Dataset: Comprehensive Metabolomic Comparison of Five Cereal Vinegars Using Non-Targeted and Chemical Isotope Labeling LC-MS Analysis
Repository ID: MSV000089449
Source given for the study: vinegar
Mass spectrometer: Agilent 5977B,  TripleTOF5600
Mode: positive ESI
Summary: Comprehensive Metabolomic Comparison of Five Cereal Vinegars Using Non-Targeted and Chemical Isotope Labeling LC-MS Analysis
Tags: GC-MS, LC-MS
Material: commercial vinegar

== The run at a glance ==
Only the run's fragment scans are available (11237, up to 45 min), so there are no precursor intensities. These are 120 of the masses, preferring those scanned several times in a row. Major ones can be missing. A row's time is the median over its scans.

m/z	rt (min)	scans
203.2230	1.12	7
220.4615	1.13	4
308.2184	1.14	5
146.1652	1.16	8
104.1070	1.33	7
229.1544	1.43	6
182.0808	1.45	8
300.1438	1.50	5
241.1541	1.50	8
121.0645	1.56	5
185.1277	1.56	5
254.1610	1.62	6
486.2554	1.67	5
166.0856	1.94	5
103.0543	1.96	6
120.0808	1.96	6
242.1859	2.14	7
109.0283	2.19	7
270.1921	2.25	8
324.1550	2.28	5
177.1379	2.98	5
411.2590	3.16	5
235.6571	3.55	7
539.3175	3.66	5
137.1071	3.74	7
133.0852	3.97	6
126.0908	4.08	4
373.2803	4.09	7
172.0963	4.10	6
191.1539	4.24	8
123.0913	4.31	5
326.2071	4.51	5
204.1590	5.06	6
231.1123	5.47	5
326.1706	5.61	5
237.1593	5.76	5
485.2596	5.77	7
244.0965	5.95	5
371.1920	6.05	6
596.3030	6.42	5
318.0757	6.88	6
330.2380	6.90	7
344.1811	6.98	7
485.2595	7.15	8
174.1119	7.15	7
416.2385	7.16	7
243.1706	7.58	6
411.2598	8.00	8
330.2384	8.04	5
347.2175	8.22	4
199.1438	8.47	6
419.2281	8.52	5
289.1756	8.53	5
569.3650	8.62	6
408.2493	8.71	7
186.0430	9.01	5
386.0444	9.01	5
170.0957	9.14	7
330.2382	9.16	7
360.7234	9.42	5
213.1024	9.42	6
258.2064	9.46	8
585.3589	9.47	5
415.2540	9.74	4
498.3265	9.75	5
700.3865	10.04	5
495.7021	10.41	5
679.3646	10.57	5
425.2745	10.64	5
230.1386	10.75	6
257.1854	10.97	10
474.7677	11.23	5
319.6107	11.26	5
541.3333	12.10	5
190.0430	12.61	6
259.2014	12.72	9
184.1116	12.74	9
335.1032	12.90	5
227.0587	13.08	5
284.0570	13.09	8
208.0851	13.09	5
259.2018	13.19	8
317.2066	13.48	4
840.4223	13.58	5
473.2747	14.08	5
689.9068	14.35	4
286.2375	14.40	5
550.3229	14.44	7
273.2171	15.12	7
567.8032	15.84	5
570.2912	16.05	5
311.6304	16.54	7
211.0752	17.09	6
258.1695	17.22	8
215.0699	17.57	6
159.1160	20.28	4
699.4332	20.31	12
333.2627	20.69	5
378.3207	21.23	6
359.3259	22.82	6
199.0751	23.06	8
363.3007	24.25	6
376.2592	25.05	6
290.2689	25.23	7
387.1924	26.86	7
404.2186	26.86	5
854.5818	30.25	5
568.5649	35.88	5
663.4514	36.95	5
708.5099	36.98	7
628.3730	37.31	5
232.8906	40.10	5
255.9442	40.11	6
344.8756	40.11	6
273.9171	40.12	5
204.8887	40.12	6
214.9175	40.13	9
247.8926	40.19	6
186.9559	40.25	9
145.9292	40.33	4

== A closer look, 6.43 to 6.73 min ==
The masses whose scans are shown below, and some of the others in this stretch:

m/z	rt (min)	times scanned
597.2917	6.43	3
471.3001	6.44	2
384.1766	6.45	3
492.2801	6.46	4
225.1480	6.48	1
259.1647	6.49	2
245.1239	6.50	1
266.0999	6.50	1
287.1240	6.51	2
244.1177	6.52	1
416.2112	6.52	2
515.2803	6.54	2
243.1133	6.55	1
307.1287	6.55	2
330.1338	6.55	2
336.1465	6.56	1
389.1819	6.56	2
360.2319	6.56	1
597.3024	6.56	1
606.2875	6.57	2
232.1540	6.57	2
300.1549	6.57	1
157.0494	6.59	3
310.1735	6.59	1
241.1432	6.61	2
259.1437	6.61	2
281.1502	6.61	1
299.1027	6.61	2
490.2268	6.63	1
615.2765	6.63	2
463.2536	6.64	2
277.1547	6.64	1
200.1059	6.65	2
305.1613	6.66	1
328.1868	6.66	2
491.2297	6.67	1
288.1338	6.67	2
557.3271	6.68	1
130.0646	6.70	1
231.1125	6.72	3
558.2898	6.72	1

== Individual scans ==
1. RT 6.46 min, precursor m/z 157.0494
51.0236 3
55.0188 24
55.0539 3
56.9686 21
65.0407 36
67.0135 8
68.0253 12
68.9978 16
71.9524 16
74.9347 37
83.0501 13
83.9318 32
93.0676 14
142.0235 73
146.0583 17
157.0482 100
Losses from the precursor: C2H2O3 to 83.0501. Fragments with one fitting formula: 83.0501 C5H7O+, 55.0188 C3H3O+. No formula scored well. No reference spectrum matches.

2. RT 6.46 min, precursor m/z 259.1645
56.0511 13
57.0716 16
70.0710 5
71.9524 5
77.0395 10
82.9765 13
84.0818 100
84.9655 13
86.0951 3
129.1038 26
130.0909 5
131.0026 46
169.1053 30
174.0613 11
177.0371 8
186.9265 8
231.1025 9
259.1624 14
Tentative composition C12H23N2O4+. This scan alone may not settle the call.

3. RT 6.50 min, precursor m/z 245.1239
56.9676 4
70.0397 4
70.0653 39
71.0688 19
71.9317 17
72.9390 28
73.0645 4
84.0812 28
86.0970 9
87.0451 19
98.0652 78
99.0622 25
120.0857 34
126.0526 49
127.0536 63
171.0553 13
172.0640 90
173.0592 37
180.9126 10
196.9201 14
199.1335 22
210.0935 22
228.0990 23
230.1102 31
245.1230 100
Losses from the precursor: NH3 to 228.0990. Fragments with one fitting formula: 86.0970 C5H12N+, 84.0812 C5H10N+, 70.0653 C4H8N+. No formula scored well. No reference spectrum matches.

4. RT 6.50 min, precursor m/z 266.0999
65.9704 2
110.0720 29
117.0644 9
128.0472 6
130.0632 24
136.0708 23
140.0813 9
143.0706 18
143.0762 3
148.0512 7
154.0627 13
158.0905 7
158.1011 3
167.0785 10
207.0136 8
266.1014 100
Tentative composition C11H17NNaO5+. Another ion of the same compound would help confirm this. Estimated probability 0.84.

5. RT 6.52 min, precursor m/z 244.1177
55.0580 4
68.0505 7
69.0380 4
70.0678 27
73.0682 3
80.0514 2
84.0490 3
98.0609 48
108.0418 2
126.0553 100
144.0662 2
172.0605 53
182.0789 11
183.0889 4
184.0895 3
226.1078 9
Assigned ions: 226.1078 C11H16NO4+, 172.0605 C7H10NO4+, 126.0553 C6H8NO2+, 98.0609 C5H8NO+. Composition C11H18NO5+; not identified further. Estimated probability 1.00.

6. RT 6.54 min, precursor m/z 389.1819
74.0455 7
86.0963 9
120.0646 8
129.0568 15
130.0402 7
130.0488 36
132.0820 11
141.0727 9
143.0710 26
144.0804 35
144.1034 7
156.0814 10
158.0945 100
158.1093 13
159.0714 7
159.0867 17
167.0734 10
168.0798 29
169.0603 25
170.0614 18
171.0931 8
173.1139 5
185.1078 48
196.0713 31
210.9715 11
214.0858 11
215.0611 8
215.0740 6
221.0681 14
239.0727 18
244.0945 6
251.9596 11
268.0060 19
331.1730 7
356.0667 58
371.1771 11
Fragments with one fitting formula: 156.0814 C11H10N+, 144.0804 C10H10N+, 143.0710 C7H11O3+, 132.0820 C9H10N+, 86.0963 C5H12N+. No formula scored well. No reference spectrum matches.

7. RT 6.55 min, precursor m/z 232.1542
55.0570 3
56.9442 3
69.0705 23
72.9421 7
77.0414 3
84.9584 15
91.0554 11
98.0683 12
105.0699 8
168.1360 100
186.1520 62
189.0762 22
Tentative composition C11H22NO4+. This spectrum alone may not be enough to confirm it.

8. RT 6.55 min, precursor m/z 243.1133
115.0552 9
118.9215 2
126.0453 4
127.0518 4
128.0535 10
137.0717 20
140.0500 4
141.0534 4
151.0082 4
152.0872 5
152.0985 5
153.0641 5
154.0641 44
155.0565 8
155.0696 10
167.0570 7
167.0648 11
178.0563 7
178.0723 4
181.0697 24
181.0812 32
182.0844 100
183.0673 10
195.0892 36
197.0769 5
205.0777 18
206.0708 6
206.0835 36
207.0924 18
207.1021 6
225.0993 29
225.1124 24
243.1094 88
Losses from the precursor: 2 H2O to 207.0924. Fragments with one fitting formula: 115.0552 C9H7+. No formula scored well. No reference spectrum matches.

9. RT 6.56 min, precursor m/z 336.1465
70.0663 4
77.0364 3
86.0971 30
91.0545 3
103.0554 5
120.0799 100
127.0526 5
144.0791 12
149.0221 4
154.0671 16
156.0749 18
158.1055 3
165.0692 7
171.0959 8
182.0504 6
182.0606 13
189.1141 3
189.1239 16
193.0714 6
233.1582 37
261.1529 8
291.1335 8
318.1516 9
Fragments with one fitting formula: 103.0554 C8H7+, 86.0971 C5H12N+. No formula scored well. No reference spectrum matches.

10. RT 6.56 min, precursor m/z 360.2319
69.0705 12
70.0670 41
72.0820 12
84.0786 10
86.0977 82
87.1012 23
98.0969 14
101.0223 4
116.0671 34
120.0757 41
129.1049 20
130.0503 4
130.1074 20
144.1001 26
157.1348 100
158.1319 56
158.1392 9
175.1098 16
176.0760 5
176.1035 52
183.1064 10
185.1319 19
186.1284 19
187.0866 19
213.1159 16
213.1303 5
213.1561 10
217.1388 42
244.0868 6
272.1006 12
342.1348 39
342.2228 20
Losses from the precursor: H2O to 342.2228. Fragments with one fitting formula: 157.1348 C8H17N2O+, 98.0969 C6H12N+, 69.0705 C5H9+. No formula scored well. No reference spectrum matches.

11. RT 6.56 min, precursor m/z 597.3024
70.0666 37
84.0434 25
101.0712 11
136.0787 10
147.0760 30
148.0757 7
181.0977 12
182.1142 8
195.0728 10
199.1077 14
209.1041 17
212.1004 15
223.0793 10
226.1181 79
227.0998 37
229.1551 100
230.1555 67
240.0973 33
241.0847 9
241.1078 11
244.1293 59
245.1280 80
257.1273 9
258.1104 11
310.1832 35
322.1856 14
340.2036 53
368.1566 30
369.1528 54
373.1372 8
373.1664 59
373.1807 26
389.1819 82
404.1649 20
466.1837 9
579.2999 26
Likely formula C26H41N7O9 ([M+H]+, ion C26H42N7O9+). The selected precursor is its M+1 isotope peak. Estimated probability 0.70.

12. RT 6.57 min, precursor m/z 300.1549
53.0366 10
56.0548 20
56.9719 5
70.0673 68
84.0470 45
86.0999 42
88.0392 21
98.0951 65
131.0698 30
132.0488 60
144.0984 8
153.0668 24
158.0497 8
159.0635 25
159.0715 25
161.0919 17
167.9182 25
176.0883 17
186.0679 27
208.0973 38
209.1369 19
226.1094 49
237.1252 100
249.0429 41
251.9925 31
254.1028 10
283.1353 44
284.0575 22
Tentative composition C13H22N3O5+. This spectrum alone may not be enough to confirm it.

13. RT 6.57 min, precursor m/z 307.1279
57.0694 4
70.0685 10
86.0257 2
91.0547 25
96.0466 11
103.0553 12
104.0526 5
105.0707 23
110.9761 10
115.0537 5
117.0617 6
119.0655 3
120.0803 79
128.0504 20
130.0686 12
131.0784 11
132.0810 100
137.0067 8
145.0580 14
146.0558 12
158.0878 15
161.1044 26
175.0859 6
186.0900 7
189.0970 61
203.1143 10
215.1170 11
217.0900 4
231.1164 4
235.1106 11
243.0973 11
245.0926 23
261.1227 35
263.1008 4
Losses from the precursor: CH2O2 to 261.1227. Tentative composition C15H19N2O5+. Estimated probability 0.84.

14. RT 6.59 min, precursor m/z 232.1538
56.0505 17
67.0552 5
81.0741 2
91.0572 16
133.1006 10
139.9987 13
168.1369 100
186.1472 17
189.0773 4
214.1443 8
Tentative composition C11H22NO4+. This spectrum alone may not be enough to confirm it.

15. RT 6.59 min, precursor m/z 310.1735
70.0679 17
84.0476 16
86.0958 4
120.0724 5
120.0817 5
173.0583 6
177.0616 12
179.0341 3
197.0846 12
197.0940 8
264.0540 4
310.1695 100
Fragments with one fitting formula: 86.0958 C5H12N+. No formula scored well. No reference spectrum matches.

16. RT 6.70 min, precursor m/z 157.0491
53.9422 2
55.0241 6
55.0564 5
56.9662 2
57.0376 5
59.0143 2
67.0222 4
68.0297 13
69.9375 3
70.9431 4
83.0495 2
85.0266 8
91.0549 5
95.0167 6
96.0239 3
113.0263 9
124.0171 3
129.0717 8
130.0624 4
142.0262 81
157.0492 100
Fragments with one fitting formula: 91.0549 C7H7+. Ranked ion formulas (unconfirmed): C7H9O4+ 0.12. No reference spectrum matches.

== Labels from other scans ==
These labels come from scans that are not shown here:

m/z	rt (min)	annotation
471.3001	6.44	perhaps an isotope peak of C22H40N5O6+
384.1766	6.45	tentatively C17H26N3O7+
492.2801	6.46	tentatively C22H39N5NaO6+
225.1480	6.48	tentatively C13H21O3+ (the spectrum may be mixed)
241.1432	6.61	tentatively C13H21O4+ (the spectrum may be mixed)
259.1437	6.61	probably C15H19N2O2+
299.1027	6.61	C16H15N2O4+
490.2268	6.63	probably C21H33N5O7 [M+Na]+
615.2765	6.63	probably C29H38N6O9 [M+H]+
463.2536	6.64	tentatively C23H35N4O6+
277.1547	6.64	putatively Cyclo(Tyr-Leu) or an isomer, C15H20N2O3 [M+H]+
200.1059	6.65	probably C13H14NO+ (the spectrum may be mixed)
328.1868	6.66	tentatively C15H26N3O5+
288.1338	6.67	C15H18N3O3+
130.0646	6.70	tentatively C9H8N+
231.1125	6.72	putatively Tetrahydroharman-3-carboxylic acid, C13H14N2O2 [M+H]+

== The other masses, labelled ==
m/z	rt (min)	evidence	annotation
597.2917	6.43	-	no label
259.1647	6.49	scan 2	tentatively C12H23N2O4+
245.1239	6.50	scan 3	no label
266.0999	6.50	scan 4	tentatively C11H17NNaO5+
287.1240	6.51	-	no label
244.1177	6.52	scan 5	C11H18NO5+
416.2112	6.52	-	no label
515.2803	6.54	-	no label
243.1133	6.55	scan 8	no label
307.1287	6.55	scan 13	tentatively C15H19N2O5+
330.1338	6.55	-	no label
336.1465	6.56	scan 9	no label
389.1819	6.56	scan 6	no label
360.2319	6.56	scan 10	no label
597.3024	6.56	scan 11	perhaps an isotope peak of C26H42N7O9+
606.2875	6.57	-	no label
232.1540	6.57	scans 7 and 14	tentatively C11H22NO4+
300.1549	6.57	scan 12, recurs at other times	tentatively C13H22N3O5+ (perhaps background, or a peak's tail)
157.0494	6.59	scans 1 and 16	no label
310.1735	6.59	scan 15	no label
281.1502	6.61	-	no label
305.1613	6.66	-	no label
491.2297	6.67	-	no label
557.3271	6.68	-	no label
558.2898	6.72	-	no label